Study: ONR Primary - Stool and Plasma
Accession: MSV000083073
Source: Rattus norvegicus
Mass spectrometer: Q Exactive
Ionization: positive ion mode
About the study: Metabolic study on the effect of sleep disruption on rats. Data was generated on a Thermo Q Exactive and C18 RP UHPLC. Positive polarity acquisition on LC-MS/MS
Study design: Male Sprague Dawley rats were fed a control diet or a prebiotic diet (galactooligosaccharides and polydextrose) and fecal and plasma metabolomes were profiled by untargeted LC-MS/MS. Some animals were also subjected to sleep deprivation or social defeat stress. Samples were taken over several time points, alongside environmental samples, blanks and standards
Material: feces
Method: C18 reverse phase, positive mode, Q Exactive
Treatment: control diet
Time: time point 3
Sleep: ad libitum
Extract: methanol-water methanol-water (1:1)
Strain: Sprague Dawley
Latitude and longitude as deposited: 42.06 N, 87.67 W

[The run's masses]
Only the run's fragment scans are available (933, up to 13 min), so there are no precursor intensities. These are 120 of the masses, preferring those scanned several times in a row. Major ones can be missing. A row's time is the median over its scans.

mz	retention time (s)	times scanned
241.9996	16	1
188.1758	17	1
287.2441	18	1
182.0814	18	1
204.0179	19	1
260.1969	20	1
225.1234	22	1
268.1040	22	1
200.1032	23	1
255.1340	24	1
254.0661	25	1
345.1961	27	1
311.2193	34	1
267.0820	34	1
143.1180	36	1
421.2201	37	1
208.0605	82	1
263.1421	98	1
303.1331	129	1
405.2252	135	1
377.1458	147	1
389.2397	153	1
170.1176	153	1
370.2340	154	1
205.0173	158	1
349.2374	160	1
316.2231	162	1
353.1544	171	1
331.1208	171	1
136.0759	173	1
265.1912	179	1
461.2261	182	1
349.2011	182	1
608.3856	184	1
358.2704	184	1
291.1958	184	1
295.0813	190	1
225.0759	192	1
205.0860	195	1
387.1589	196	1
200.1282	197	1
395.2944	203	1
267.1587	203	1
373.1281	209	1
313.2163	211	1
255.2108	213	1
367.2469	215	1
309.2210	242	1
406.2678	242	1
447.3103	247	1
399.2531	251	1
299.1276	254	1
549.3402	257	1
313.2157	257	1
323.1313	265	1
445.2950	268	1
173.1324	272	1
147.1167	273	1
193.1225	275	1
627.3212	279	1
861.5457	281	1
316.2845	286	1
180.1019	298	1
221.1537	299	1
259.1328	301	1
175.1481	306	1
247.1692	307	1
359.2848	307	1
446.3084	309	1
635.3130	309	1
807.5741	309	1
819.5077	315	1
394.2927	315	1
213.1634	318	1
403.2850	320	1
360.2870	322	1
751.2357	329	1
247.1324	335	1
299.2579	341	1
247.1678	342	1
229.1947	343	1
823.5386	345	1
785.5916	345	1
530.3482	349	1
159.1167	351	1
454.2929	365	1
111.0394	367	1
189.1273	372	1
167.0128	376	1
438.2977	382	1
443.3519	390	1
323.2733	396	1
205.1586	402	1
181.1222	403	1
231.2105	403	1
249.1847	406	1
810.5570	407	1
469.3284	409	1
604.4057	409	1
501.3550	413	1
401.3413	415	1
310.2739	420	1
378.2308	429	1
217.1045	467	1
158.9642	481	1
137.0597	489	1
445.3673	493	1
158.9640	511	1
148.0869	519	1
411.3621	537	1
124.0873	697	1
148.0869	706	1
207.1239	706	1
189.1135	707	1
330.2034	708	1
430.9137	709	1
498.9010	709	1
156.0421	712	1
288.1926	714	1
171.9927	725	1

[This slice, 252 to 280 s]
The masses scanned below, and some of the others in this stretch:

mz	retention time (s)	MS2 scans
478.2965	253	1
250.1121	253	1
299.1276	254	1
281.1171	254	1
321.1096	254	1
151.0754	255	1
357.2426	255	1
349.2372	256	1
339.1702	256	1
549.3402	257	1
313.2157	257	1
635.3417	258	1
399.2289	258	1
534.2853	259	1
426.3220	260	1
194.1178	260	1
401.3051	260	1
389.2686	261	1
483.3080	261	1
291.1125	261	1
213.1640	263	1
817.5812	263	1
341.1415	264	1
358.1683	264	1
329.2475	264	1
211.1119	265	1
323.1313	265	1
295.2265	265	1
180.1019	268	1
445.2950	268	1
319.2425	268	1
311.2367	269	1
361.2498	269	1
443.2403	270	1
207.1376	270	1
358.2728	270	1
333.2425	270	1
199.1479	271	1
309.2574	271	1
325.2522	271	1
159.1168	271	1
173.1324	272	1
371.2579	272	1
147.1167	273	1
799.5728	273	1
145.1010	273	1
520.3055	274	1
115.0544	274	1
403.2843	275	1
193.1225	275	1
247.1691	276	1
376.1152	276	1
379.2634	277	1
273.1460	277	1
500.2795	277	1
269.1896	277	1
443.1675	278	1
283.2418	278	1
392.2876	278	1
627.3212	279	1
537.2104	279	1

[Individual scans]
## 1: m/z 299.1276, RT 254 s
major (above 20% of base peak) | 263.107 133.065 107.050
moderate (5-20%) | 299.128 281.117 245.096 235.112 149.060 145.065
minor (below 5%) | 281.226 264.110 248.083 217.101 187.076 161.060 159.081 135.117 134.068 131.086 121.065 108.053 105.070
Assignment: Level 2: Enterolactone | C18H18O4 | [M+H]+ | O=C1OCC(Cc2cccc(O)c2)C1Cc1cccc(O)c1.
Fragment ions: m/z 299.128 C18H19O4+ precursor; m/z 281.117 C18H17O3+ (loss of H2O); m/z 263.107 C18H15O2+ (loss of 2 H2O); m/z 245.096 C18H13O+ (loss of 3 H2O); m/z 235.112 C17H15O+ (loss of CH2O2 + H2O); m/z 217.101 C17H13+; m/z 187.076 C12H11O2+ (loss of C6H8O2); m/z 161.060 C10H9O2+ (loss of C8H10O2); m/z 159.081 C11H11O+ (loss of C7H8O3); m/z 149.060 C9H9O2+ (loss of C9H10O2); m/z 145.065 C10H9O+ (loss of C8H10O3); m/z 133.065 C9H9O+ (loss of C9H10O3); m/z 121.065 C8H9O+ (loss of C10H10O3); m/z 107.050 C7H7O+ (loss of C11H12O3); m/z 105.070 C8H9+ (loss of C10H10O4)

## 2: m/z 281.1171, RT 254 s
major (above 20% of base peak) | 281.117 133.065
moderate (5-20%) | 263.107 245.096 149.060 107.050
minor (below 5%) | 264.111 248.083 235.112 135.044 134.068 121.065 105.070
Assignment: Appears at about the same time as scan 1, and the two masses fit one molecule, C18H18O4, as [M+H]+ there and [M+H-H2O]+ here. That would make the ion C18H17O3+.
Fragment ions: m/z 281.117 C18H17O3+ precursor; m/z 263.107 C18H15O2+ (loss of H2O); m/z 245.096 C18H13O+ (loss of 2 H2O); m/z 149.060 C9H9O2+ (loss of C9H8O); m/z 133.065 C9H9O+ (loss of C9H8O2); m/z 107.050 C7H7O+ (loss of C11H10O2)

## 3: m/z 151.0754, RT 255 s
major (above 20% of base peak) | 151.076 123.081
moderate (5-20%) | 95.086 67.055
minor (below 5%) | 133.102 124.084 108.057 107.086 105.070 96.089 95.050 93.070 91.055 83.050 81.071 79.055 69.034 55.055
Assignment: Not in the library, but it fragments like 4-Methylcatechol (Cc1ccc(O)c(O)c1) offset by +26.0157 = +C2H2. 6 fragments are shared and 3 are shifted. Ion C9H11O2+, neutral C9H10O2. Probably C2H2 more (two carbons and a double bond); the site is not known. The scaffold is a hypothesis.
Fragment ions: m/z 151.076 C9H11O2+ precursor; m/z 123.081 C8H11O+ (loss of CO); m/z 107.086 C8H11+ (loss of CO2); m/z 105.070 C8H9+ (loss of CH2O2); m/z 95.086 C7H11+ (loss of C2O2); m/z 95.050 C6H7O+ (loss of C3H4O); m/z 93.070 C7H9+ (loss of C2H2O2); m/z 83.050 C5H7O+ (loss of C4H4O); m/z 81.071 C6H9+ (loss of C3H2O2); m/z 79.055 C6H7+ (loss of C3H4O2); m/z 69.034 C4H5O+ (loss of C5H6O); m/z 67.055 C5H7+ (loss of C4H4O2); m/z 55.055 C4H7+ (loss of C5H4O2)

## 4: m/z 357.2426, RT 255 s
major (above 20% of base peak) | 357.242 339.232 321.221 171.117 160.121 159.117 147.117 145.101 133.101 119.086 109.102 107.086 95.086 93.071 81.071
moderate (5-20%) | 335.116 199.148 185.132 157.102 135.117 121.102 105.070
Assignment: Ion formula C23H33O3+; adduct and structure open. (p = 0.99).
Fragment ions: m/z 357.242 C23H33O3+ precursor; m/z 339.232 C23H31O2+ (loss of H2O); m/z 199.148 C15H19+ (loss of C8H14O3); m/z 185.132 C14H17+ (loss of C9H16O3); m/z 171.117 C13H15+ (loss of C10H18O3); m/z 159.117 C12H15+ (loss of C11H18O3); m/z 157.102 C12H13+; m/z 147.117 C11H15+; m/z 145.101 C11H13+; m/z 135.117 C10H15+; m/z 133.101 C10H13+; m/z 121.102 C9H13+; m/z 119.086 C9H11+; m/z 109.102 C8H13+; m/z 107.086 C8H11+; m/z 105.070 C8H9+; m/z 95.086 C7H11+; m/z 93.071 C7H9+; m/z 81.071 C6H9+
Structure candidates, most likely first: CC(CC(=O)O)C1CCC2C3C(O)CC4CC(=O)CCC4(C)C3CC(O)C12C as [M+H-2H2O]+, p=21%; CC12CCC(O)CC1=CCC1C2CCC2(C)C1C1CC1C21CCC(=O)O1 as [M+H]+, p=4%; Digitoxigenin, CC12CCC(O)CC1CCC1C2CCC2(C)C(C3=CC(=O)OC3)CCC12O as [M+H-H2O]+, p=3%; not listed, p=72%

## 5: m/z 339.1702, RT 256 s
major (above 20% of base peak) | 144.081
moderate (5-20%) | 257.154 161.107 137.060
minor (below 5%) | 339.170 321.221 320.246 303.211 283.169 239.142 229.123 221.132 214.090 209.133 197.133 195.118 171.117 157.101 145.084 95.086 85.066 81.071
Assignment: Likely formula C20H22N2O3 ([M+H]+, ion C20H23N2O3+). (p = 0.95).
Fragment ions: m/z 339.170 C20H23N2O3+ precursor; m/z 257.154 C17H21O2+ (loss of C3H2N2O); m/z 161.107 C10H13N2+ (loss of C10H10O3); m/z 144.081 C10H10N+ (loss of C10H13NO3); m/z 137.060 C8H9O2+
Structure candidates for C20H22N2O3 [M+H]+, most likely first: COc1cc(CCC(=O)NCCc2c[nH]c3ccccc23)ccc1O (in silico), p=22%; not listed, p=78%

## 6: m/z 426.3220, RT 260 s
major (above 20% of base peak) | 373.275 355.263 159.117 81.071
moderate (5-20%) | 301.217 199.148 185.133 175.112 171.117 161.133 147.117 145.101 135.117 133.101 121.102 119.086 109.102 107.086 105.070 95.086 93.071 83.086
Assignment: Tentative: cholic acid (C24H40O5, [M+NH4]+), CC(CCC(=O)O)C1CCC2C3C(O)CC4CC(O)CCC4(C)C3CC(O)C12C, or a close isomer.
Fragment ions: m/z 373.275 C24H37O3+ (loss of 2 H2O + NH3); m/z 355.263 C24H35O2+; m/z 199.148 C15H19+; m/z 185.133 C14H17+; m/z 171.117 C13H15+; m/z 161.133 C12H17+; m/z 159.117 C12H15+; m/z 147.117 C11H15+; m/z 145.101 C11H13+; m/z 135.117 C10H15+; m/z 133.101 C10H13+; m/z 121.102 C9H13+; m/z 119.086 C9H11+; m/z 109.102 C8H13+; m/z 107.086 C8H11+; m/z 105.070 C8H9+; m/z 95.086 C7H11+; m/z 93.071 C7H9+; m/z 83.086 C6H11+; m/z 81.071 C6H9+

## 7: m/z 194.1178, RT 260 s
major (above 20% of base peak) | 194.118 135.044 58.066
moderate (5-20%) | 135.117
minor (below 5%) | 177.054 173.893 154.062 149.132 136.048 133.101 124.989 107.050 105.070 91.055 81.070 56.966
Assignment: Ion formula C11H16NO2+; adduct and structure open. (p = 1.00).
Fragment ions: m/z 194.118 C11H16NO2+ precursor; m/z 135.117 C10H15+ (loss of CHNO2); m/z 135.044 C8H7O2+ (loss of C3H9N); m/z 133.101 C10H13+ (loss of CH3NO2); m/z 107.050 C7H7O+ (loss of C4H9NO); m/z 81.070 C6H9+ (loss of C5H7NO2); m/z 58.066 C3H8N+ (loss of C8H8O2)

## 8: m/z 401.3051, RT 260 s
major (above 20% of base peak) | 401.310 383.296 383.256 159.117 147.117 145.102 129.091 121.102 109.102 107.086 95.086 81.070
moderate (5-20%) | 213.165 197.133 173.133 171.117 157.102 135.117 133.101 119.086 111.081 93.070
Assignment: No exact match. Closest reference: Dehydroeburicoic acid, C=C(CCC(C(=O)O)C1CCC2(C)C3=CCC4C(C)(CCC(O)C4(C)C)C3=CCC12C)C(C)C ([M+H]+ 469.3676), shifted by -68.0626 (-C5H8). 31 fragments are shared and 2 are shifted. So [M+H]+ of C26H40O3. Treat the relationship as a lead only.
Fragment ions: m/z 401.310 C26H41O3+ precursor; m/z 213.165 C16H21+ (loss of C10H20O3); m/z 197.133 C15H17+; m/z 173.133 C13H17+; m/z 171.117 C13H15+; m/z 159.117 C12H15+; m/z 157.102 C12H13+; m/z 147.117 C11H15+; m/z 145.102 C11H13+; m/z 135.117 C10H15+; m/z 133.101 C10H13+; m/z 121.102 C9H13+; m/z 119.086 C9H11+; m/z 109.102 C8H13+; m/z 107.086 C8H11+; m/z 95.086 C7H11+; m/z 93.070 C7H9+; m/z 81.070 C6H9+

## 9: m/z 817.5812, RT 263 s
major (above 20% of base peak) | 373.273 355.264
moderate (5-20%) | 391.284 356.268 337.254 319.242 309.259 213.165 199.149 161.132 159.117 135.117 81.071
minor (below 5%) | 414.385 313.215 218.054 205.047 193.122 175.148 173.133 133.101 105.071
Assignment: Comes out with scan 6, and the two masses fit one molecule, C24H40O5, as [M+NH4]+ there and [2M+H]+ here. That would make the ion C48H81O10+.
Fragment ions: m/z 391.284 C24H39O4+; m/z 373.273 C24H37O3+; m/z 355.264 C24H35O2+; m/z 337.254 C24H33O+; m/z 309.259 C23H33+; m/z 213.165 C16H21+; m/z 199.149 C15H19+; m/z 161.132 C12H17+; m/z 159.117 C12H15+; m/z 135.117 C10H15+; m/z 133.101 C10H13+; m/z 105.071 C8H9+; m/z 81.071 C6H9+

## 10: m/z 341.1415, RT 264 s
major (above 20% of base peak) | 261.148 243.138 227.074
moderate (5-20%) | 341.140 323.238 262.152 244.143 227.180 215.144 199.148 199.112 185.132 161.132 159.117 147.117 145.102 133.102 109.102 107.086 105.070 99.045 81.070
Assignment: Ion formula C17H25O5S+; adduct and structure open. This ion alone may not settle the call. (p = 0.94).
Fragment ions: m/z 341.140 C17H25O5S+ precursor; m/z 261.148 C16H21O3+ (loss of CH4O2S); m/z 243.138 C16H19O2+; m/z 227.074 C11H15O3S+ (loss of C6H10O2); m/z 215.144 C15H19O+ (loss of C2H6O4S); m/z 199.148 C15H19+ (loss of C2H6O5S); m/z 199.112 C14H15O+; m/z 185.132 C14H17+ (loss of C3H8O5S); m/z 161.132 C12H17+ (loss of C5H8O5S); m/z 159.117 C12H15+ (loss of C5H10O5S); m/z 147.117 C11H15+ (loss of C6H10O5S); m/z 145.102 C11H13+ (loss of C6H12O5S); m/z 133.102 C10H13+; m/z 109.102 C8H13+; m/z 107.086 C8H11+; m/z 105.070 C8H9+; m/z 99.045 C5H7O2+; m/z 81.070 C6H9+

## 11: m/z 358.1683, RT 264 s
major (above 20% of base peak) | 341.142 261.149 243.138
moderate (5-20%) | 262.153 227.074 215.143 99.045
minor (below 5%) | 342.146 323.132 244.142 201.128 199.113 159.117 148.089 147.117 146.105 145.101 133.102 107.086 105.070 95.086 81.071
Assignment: Likely formula C17H24O5S ([M+NH4]+, ion C17H28NO5S+). (p = 0.96).
Fragment ions: m/z 341.142 C17H25O5S+ (loss of NH3); m/z 261.149 C16H21O3+; m/z 243.138 C16H19O2+; m/z 227.074 C11H15O3S+ (loss of C6H13NO2); m/z 215.143 C15H19O+; m/z 199.113 C14H15O+; m/z 133.102 C10H13+; m/z 99.045 C5H7O2+

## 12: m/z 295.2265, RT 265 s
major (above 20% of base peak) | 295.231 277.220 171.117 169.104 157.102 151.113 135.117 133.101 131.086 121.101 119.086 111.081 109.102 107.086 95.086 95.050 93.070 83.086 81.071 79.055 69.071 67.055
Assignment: Ion formula C18H31O3+; adduct and structure open. (p = 1.00).
Fragment ions: m/z 295.231 C18H31O3+ precursor; m/z 157.102 C12H13+; m/z 151.113 C10H15O+ (loss of C8H16O2); m/z 135.117 C10H15+ (loss of C8H16O3); m/z 133.101 C10H13+ (loss of C8H18O3); m/z 131.086 C10H11+; m/z 121.101 C9H13+ (loss of C9H18O3); m/z 119.086 C9H11+ (loss of C9H20O3); m/z 111.081 C7H11O+ (loss of C11H20O2); m/z 109.102 C8H13+ (loss of C10H18O3); m/z 107.086 C8H11+ (loss of C10H20O3); m/z 95.086 C7H11+; m/z 95.050 C6H7O+; m/z 93.070 C7H9+; m/z 83.086 C6H11+; m/z 81.071 C6H9+; m/z 79.055 C6H7+; m/z 69.071 C5H9+; m/z 67.055 C5H7+

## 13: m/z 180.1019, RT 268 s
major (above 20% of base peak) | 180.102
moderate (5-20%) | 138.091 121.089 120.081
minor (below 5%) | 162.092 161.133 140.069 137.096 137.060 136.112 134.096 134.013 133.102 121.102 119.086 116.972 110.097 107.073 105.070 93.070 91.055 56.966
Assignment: Ion formula C10H14NO2+; adduct and structure open. (p = 0.99).
Fragment ions: m/z 180.102 C10H14NO2+ precursor; m/z 162.092 C10H12NO+ (loss of H2O); m/z 138.091 C8H12NO+ (loss of C2H2O); m/z 137.096 C9H13O+ (loss of HNCO); m/z 137.060 C8H9O2+ (loss of C2H5N); m/z 136.112 C9H14N+ (loss of CO2); m/z 134.096 C9H12N+ (loss of CH2O2); m/z 121.102 C9H13+ (loss of CHNO2); m/z 121.089 C8H11N+•; m/z 120.081 C8H10N+ (loss of C2H4O2); m/z 119.086 C9H11+ (loss of CH3NO2); m/z 110.097 C7H12N+ (loss of C3H2O2); m/z 105.070 C8H9+ (loss of C2H5NO2); m/z 93.070 C7H9+ (loss of C3H5NO2); m/z 91.055 C7H7+ (loss of C3H7NO2)

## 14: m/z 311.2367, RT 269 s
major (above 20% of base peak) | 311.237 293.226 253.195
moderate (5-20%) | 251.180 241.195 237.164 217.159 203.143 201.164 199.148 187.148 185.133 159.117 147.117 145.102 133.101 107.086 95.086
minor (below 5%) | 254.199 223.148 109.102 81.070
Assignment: Ion formula C22H31O+; adduct and structure open. (p = 0.99).
Fragment ions: m/z 311.237 C22H31O+ precursor; m/z 293.226 C22H29+ (loss of H2O); m/z 253.195 C19H25+ (loss of C3H6O); m/z 251.180 C19H23+ (loss of C3H8O); m/z 241.195 C18H25+ (loss of C4H6O); m/z 237.164 C18H21+ (loss of C4H10O); m/z 223.148 C17H19+ (loss of C5H12O); m/z 217.159 C15H21O+ (loss of C7H10); m/z 203.143 C14H19O+ (loss of C8H12); m/z 201.164 C15H21+ (loss of C7H10O); m/z 199.148 C15H19+ (loss of C7H12O); m/z 187.148 C14H19+ (loss of C8H12O); m/z 185.133 C14H17+ (loss of C8H14O); m/z 159.117 C12H15+ (loss of C10H16O); m/z 147.117 C11H15+ (loss of C11H16O); m/z 145.102 C11H13+ (loss of C11H18O); m/z 133.101 C10H13+ (loss of C12H18O); m/z 109.102 C8H13+; m/z 107.086 C8H11+; m/z 95.086 C7H11+; m/z 81.070 C6H9+
Structure candidates for C22H32O2 [M+H-H2O]+, most likely first: CC(C=O)C1CCC2C3=CC=C4CC(O)CCC4(C)C3CCC21C, p=30%; CC#CC1(O)CCC2C3CCC4CC(=O)CCC4(C)C3CCC21C, p=3%; not listed, p=67%

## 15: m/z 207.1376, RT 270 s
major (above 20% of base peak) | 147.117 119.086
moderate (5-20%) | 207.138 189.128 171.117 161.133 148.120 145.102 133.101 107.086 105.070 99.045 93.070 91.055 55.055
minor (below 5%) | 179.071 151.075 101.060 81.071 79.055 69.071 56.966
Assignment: Ion formula C13H19O2+; adduct and structure open. (p = 1.00).
Fragment ions: m/z 207.138 C13H19O2+ precursor; m/z 189.128 C13H17O+ (loss of H2O); m/z 171.117 C13H15+ (loss of 2 H2O); m/z 161.133 C12H17+ (loss of CH2O2); m/z 147.117 C11H15+ (loss of C2H4O2); m/z 145.102 C11H13+ (loss of C2H6O2); m/z 133.101 C10H13+ (loss of C3H6O2); m/z 119.086 C9H11+ (loss of C4H8O2); m/z 107.086 C8H11+ (loss of C5H8O2); m/z 105.070 C8H9+ (loss of C5H10O2); m/z 101.060 C5H9O2+ (loss of C8H10); m/z 99.045 C5H7O2+ (loss of C8H12); m/z 93.070 C7H9+ (loss of C6H10O2); m/z 91.055 C7H7+ (loss of C6H12O2); m/z 81.071 C6H9+ (loss of C7H10O2); m/z 69.071 C5H9+ (loss of C8H10O2); m/z 55.055 C4H7+ (loss of C9H12O2)

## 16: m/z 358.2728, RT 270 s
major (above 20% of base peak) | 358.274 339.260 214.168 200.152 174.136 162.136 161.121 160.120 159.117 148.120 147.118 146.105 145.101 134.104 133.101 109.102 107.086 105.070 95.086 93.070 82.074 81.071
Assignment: By mass alone: 159.117 C12H15+, 147.118 C11H15+, 145.101 C11H13+, 133.101 C10H13+, 109.102 C8H13+, 107.086 C8H11+, 105.070 C8H9+, 95.086 C7H11+, 93.070 C7H9+, 81.071 C6H9+.

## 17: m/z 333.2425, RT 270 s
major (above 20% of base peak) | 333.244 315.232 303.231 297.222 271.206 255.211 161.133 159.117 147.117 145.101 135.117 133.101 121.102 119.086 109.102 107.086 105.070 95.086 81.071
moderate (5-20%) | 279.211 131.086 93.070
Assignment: Likely formula C21H32O3 ([M+H]+, ion C21H33O3+). (p = 0.85).
Fragment ions: m/z 333.244 C21H33O3+ precursor; m/z 315.232 C21H31O2+ (loss of H2O); m/z 297.222 C21H29O+ (loss of 2 H2O); m/z 279.211 C21H27+ (loss of 3 H2O); m/z 271.206 C19H27O+ (loss of C2H6O2); m/z 255.211 C19H27+ (loss of C2H6O3); m/z 161.133 C12H17+ (loss of C9H16O3); m/z 159.117 C12H15+ (loss of C9H18O3); m/z 147.117 C11H15+ (loss of C10H18O3); m/z 145.101 C11H13+ (loss of C10H20O3); m/z 135.117 C10H15+ (loss of C11H18O3); m/z 133.101 C10H13+; m/z 131.086 C10H11+; m/z 121.102 C9H13+; m/z 119.086 C9H11+; m/z 109.102 C8H13+; m/z 107.086 C8H11+; m/z 105.070 C8H9+; m/z 95.086 C7H11+; m/z 93.070 C7H9+; m/z 81.071 C6H9+
Structure candidates for C21H32O3 [M+H]+, most likely first: Alfaxalone, CC(=O)C1CCC2C3CCC4CC(O)CCC4(C)C3C(=O)CC12C, p=24%; CC(=O)C1CCC2C3CCC4CCC(O)CC4(C)C3C(=O)CC12C, p=6%; CC(=O)C1CCC2C3CCC4CCCC(O)C4(C)C3C(=O)CC12C, p=5%; CC(=O)C1CCC2C3CCC4CC(O)C(=O)CC4(C)C3CCC12C, p=5%; CC(=O)C1CCC2(C)C(CCC3C4CCC(=O)OC4(C)CCC32)C1 (in silico), p=3%; not listed, p=57%

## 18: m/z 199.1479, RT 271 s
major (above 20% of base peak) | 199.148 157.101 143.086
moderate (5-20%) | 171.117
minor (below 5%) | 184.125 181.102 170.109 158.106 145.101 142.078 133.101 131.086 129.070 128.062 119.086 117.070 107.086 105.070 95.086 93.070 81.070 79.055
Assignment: Ion formula C15H19+; adduct and structure open. (p = 1.00).
Fragment ions: m/z 199.148 C15H19+ precursor; m/z 184.125 C14H16+•; m/z 171.117 C13H15+ (loss of C2H4); m/z 157.101 C12H13+ (loss of C3H6); m/z 145.101 C11H13+ (loss of C4H6); m/z 143.086 C11H11+ (loss of C4H8); m/z 133.101 C10H13+ (loss of C5H6); m/z 131.086 C10H11+ (loss of C5H8); m/z 129.070 C10H9+ (loss of C5H10); m/z 119.086 C9H11+ (loss of C6H8); m/z 117.070 C9H9+ (loss of C6H10); m/z 107.086 C8H11+ (loss of C7H8); m/z 105.070 C8H9+ (loss of C7H10); m/z 95.086 C7H11+ (loss of C8H8); m/z 93.070 C7H9+ (loss of C8H10); m/z 81.070 C6H9+ (loss of C9H10); m/z 79.055 C6H7+ (loss of C9H12)

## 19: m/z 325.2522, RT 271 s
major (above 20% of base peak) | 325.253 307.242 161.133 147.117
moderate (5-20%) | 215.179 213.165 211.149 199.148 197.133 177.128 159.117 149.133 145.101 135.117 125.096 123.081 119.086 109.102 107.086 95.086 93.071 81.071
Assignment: Level 3: related to the [M+H-H2O]+ ion of pregnenolone, CC(=O)C1CCC2C3CC=C4CC(O)CCC4(C)C3CCC12C, with +C2H2 (+26.0157 Da). 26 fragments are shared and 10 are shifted. That gives C23H33O+. Reads as C2H2 more (two carbons and a double bond). Treat the relationship as a lead only.
Fragment ions: m/z 325.253 C23H33O+ precursor; m/z 307.242 C23H31+ (loss of H2O); m/z 215.179 C16H23+ (loss of C7H10O); m/z 213.165 C16H21+ (loss of C7H12O); m/z 211.149 C16H19+ (loss of C7H14O); m/z 199.148 C15H19+ (loss of C8H14O); m/z 197.133 C15H17+ (loss of C8H16O); m/z 177.128 C12H17O+ (loss of C11H16); m/z 161.133 C12H17+ (loss of C11H16O); m/z 159.117 C12H15+ (loss of C11H18O); m/z 149.133 C11H17+ (loss of C12H16O); m/z 147.117 C11H15+ (loss of C12H18O); m/z 145.101 C11H13+ (loss of C12H20O); m/z 135.117 C10H15+ (loss of C13H18O); m/z 119.086 C9H11+; m/z 109.102 C8H13+; m/z 107.086 C8H11+; m/z 95.086 C7H11+; m/z 93.071 C7H9+; m/z 81.071 C6H9+

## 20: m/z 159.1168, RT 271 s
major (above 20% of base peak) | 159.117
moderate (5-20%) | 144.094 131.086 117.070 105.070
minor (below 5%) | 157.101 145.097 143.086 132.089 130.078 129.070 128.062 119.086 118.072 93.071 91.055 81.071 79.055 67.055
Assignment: Ion formula C12H15+; adduct and structure open. (p = 1.00).
Fragment ions: m/z 159.117 C12H15+ precursor; m/z 144.094 C11H12+•; m/z 143.086 C11H11+ (loss of CH4); m/z 131.086 C10H11+ (loss of C2H4); m/z 129.070 C10H9+ (loss of C2H6); m/z 119.086 C9H11+ (loss of C3H4); m/z 117.070 C9H9+ (loss of C3H6); m/z 105.070 C8H9+ (loss of C4H6); m/z 93.071 C7H9+ (loss of C5H6); m/z 91.055 C7H7+ (loss of C5H8); m/z 81.071 C6H9+ (loss of C6H6); m/z 79.055 C6H7+ (loss of C6H8); m/z 67.055 C5H7+ (loss of C7H8)

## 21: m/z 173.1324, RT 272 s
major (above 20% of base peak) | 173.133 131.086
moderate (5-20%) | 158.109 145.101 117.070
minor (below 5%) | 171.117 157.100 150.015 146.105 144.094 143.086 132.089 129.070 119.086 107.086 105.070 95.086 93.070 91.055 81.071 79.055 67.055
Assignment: Ion formula C13H17+; adduct and structure open. (p = 1.00).
Fragment ions: m/z 173.133 C13H17+ precursor; m/z 158.109 C12H14+•; m/z 145.101 C11H13+ (loss of C2H4); m/z 144.094 C11H12+•; m/z 143.086 C11H11+ (loss of C2H6); m/z 131.086 C10H11+ (loss of C3H6); m/z 129.070 C10H9+ (loss of C3H8); m/z 119.086 C9H11+ (loss of C4H6); m/z 117.070 C9H9+ (loss of C4H8); m/z 105.070 C8H9+ (loss of C5H8); m/z 93.070 C7H9+ (loss of C6H8); m/z 91.055 C7H7+ (loss of C6H10); m/z 81.071 C6H9+ (loss of C7H8); m/z 79.055 C6H7+ (loss of C7H10); m/z 67.055 C5H7+ (loss of C8H10)

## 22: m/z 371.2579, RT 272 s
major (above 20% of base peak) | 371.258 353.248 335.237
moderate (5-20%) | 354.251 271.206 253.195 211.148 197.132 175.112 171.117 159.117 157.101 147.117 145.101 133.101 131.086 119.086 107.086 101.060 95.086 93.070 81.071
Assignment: Ion formula C24H35O3+; adduct and structure open. (p = 1.00).
Fragment ions: m/z 371.258 C24H35O3+ precursor; m/z 353.248 C24H33O2+ (loss of H2O); m/z 335.237 C24H31O+ (loss of 2 H2O); m/z 271.206 C19H27O+ (loss of C5H8O2); m/z 253.195 C19H25+ (loss of C5H10O3); m/z 211.148 C16H19+ (loss of C8H16O3); m/z 197.132 C15H17+ (loss of C9H18O3); m/z 175.112 C12H15O+ (loss of C12H20O2); m/z 171.117 C13H15+; m/z 159.117 C12H15+; m/z 157.101 C12H13+; m/z 147.117 C11H15+; m/z 145.101 C11H13+; m/z 133.101 C10H13+; m/z 131.086 C10H11+; m/z 119.086 C9H11+; m/z 107.086 C8H11+; m/z 101.060 C5H9O2+; m/z 95.086 C7H11+; m/z 93.070 C7H9+; m/z 81.071 C6H9+

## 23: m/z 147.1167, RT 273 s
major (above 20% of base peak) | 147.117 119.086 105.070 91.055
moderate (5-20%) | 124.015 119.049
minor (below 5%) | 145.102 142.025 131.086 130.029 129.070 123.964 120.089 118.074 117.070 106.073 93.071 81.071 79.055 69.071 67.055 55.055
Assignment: Ion formula C11H15+; adduct and structure open. (p = 1.00).
Fragment ions: m/z 147.117 C11H15+ precursor; m/z 119.086 C9H11+ (loss of C2H4); m/z 117.070 C9H9+ (loss of C2H6); m/z 105.070 C8H9+ (loss of C3H6); m/z 93.071 C7H9+ (loss of C4H6); m/z 91.055 C7H7+ (loss of C4H8); m/z 81.071 C6H9+ (loss of C5H6); m/z 79.055 C6H7+ (loss of C5H8); m/z 67.055 C5H7+ (loss of C6H8); m/z 55.055 C4H7+ (loss of C7H8)

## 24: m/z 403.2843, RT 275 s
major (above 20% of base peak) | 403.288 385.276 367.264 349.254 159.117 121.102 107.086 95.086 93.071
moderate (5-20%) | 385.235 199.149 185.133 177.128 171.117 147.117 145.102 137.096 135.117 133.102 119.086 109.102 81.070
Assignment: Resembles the [M+H-H2O]+ spectrum of a known compound (CC(CCC(=O)O)C1CCC2C3CC(=O)C4CC(O)CCC4(C)C3CCC12C, m/z 373.2737); the precursor differs by +CH2O. (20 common, 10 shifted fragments) Ion formula C25H39O4+. The scaffold is a hypothesis.
Fragment ions: m/z 403.288 C25H39O4+ precursor; m/z 385.276 C25H37O3+ (loss of H2O); m/z 367.264 C25H35O2+ (loss of 2 H2O); m/z 349.254 C25H33O+ (loss of 3 H2O); m/z 199.149 C15H19+; m/z 185.133 C14H17+; m/z 177.128 C12H17O+; m/z 171.117 C13H15+; m/z 159.117 C12H15+; m/z 147.117 C11H15+; m/z 145.102 C11H13+; m/z 137.096 C9H13O+; m/z 135.117 C10H15+; m/z 133.102 C10H13+; m/z 121.102 C9H13+; m/z 119.086 C9H11+; m/z 109.102 C8H13+; m/z 107.086 C8H11+; m/z 95.086 C7H11+

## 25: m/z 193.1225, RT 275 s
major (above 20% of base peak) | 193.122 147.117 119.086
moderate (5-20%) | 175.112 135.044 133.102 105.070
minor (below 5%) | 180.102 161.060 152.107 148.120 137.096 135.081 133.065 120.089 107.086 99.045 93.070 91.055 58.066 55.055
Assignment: Likely formula C12H16O2 ([M+H]+, ion C12H17O2+). (p = 0.90).
Fragment ions: m/z 193.122 C12H17O2+ precursor; m/z 175.112 C12H15O+ (loss of H2O); m/z 147.117 C11H15+ (loss of CH2O2); m/z 135.044 C8H7O2+ (loss of C4H10); m/z 133.102 C10H13+ (loss of C2H4O2); m/z 119.086 C9H11+ (loss of C3H6O2); m/z 105.070 C8H9+ (loss of C4H8O2); m/z 91.055 C7H7+ (loss of C5H10O2)

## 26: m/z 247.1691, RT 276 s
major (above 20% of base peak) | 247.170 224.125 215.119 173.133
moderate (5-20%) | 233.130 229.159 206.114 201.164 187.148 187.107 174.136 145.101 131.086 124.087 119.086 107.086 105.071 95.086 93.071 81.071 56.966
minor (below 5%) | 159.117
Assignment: Ion formula C16H23O2+; adduct and structure open. (p = 0.98).
Fragment ions: m/z 247.170 C16H23O2+ precursor; m/z 229.159 C16H21O+ (loss of H2O); m/z 201.164 C15H21+ (loss of CH2O2); m/z 187.148 C14H19+ (loss of C2H4O2); m/z 173.133 C13H17+ (loss of C3H6O2); m/z 159.117 C12H15+ (loss of C4H8O2); m/z 145.101 C11H13+ (loss of C5H10O2); m/z 131.086 C10H11+ (loss of C6H12O2); m/z 119.086 C9H11+ (loss of C7H12O2); m/z 107.086 C8H11+ (loss of C8H12O2); m/z 105.071 C8H9+ (loss of C8H14O2); m/z 95.086 C7H11+ (loss of C9H12O2); m/z 93.071 C7H9+ (loss of C9H14O2); m/z 81.071 C6H9+ (loss of C10H14O2)

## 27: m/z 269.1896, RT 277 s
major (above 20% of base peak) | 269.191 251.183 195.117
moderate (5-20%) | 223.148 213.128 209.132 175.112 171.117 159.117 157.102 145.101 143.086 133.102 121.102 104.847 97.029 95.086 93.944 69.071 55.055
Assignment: Ion formula C19H25O+; adduct and structure open. Possibly formed in the source. (p = 0.99).
Fragment ions: m/z 269.191 C19H25O+ precursor; m/z 223.148 C17H19+ (loss of C2H6O); m/z 213.128 C15H17O+ (loss of C4H8); m/z 209.132 C16H17+ (loss of C3H8O); m/z 195.117 C15H15+ (loss of C4H10O); m/z 175.112 C12H15O+ (loss of C7H10); m/z 171.117 C13H15+ (loss of C6H10O); m/z 159.117 C12H15+ (loss of C7H10O); m/z 157.102 C12H13+ (loss of C7H12O); m/z 145.101 C11H13+ (loss of C8H12O); m/z 143.086 C11H11+ (loss of C8H14O); m/z 133.102 C10H13+ (loss of C9H12O); m/z 121.102 C9H13+ (loss of C10H12O); m/z 95.086 C7H11+ (loss of C12H14O); m/z 69.071 C5H9+; m/z 55.055 C4H7+

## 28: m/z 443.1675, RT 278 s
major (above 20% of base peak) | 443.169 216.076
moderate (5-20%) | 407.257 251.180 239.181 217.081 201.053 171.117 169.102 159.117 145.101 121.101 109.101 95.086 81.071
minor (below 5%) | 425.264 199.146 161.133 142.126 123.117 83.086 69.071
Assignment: Likely formula C22H28O8 ([M+Na]+, ion C22H28NaO8+). (p = 0.98).
Fragment ions: m/z 443.169 C22H28NaO8+ precursor; m/z 251.180 C19H23+ (loss of C3H5NaO8); m/z 239.181 C18H23+; m/z 216.076 C11H13NaO3+•; m/z 201.053 C10H10NaO3+; m/z 171.117 C13H15+; m/z 169.102 C13H13+; m/z 161.133 C12H17+; m/z 159.117 C12H15+; m/z 145.101 C11H13+; m/z 123.117 C9H15+; m/z 121.101 C9H13+; m/z 109.101 C8H13+; m/z 95.086 C7H11+; m/z 83.086 C6H11+; m/z 81.071 C6H9+; m/z 69.071 C5H9+
Structure candidates for C22H28O8 [M+Na]+, most likely first: CC=Cc1cc(OC)c(OC(CO)C(O)c2cc(OC)c(O)c(OC)c2)c(OC)c1 (in silico), p=10%; C=CCc1cc(OC)c(OC(CO)C(O)c2cc(O)c(OC)c(OC)c2)c(OC)c1 (in silico), p=4%; not listed, p=86%

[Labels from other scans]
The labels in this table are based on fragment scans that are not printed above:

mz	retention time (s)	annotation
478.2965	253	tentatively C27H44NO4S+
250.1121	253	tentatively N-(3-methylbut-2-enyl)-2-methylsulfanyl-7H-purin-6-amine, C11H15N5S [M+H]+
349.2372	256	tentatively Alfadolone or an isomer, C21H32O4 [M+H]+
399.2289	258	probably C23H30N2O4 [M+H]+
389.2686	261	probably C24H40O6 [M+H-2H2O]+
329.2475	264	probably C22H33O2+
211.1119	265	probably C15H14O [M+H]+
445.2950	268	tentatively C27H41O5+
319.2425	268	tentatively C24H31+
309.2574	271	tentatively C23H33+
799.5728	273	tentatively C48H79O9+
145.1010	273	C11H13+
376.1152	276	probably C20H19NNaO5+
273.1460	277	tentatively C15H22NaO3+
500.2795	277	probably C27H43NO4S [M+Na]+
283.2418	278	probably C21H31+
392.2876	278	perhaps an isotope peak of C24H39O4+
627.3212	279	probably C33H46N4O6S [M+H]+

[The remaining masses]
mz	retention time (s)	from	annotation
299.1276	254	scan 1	putatively Enterolactone, C18H18O4 [M+H]+
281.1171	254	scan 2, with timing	probably [M+H-H2O]+ of the molecule that gives 299.1276 (putatively Enterolactone)
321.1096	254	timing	probably [M+Na]+ of the molecule that gives 299.1276 (putatively Enterolactone)
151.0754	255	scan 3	C9H11O2+
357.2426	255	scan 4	C23H33O3+
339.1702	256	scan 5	probably C20H22N2O3 [M+H]+
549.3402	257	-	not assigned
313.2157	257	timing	probably [M+H-2H2O]+ of the molecule that gives 349.2372 (tentatively Alfadolone or an isomer)
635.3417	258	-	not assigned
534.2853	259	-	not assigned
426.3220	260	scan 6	tentatively cholic acid or an isomer, C24H40O5 [M+NH4]+
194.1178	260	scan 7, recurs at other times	C11H16NO2+ (perhaps background, or a peak's tail)
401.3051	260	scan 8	probably C26H40O3 [M+H]+
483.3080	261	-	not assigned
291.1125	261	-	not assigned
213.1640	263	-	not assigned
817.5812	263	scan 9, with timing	probably [2M+H]+ of the molecule that gives 426.3220 (tentatively cholic acid or an isomer)
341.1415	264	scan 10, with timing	probably [M+H]+ of the molecule that gives 358.1683 (C17H24O5S)
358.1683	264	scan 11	probably C17H24O5S [M+NH4]+
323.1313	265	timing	probably [M+H-H2O]+ of the molecule that gives 358.1683 (C17H24O5S)
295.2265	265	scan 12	C18H31O3+
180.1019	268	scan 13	C10H14NO2+
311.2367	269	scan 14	C22H31O+
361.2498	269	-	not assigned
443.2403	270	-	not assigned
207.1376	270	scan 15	C13H19O2+
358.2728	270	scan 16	not assigned
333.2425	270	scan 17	probably C21H32O3 [M+H]+
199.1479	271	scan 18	C15H19+
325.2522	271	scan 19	C23H33O+
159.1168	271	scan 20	C12H15+
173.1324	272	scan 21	C13H17+
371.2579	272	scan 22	C24H35O3+
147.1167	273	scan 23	C11H15+
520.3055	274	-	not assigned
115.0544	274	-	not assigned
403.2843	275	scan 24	C25H39O4+
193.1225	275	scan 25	probably C12H16O2 [M+H]+
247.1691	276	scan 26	C16H23O2+
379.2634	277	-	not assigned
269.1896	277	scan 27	C19H25O+
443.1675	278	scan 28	probably C22H28O8 [M+Na]+
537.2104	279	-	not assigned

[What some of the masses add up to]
- At 254 s, 3 masses probably come from one molecule, putatively Enterolactone (C18H18O4): 299.1276 [M+H]+, 321.1096 [M+Na]+ and 281.1171 [M+H-H2O]+.
- At 256 s, 2 masses probably come from one molecule, tentatively Alfadolone or an isomer (C21H32O4): 349.2372 [M+H]+ and 313.2157 [M+H-2H2O]+.
- At 260 s, 2 masses probably come from one molecule, tentatively cholic acid or an isomer (C24H40O5): 426.3220 [M+NH4]+ and 817.5812 [2M+H]+.
- At 264 s, 3 masses probably come from one molecule, C17H24O5S: 358.1683 [M+NH4]+, 341.1415 [M+H]+ and 323.1313 [M+H-H2O]+.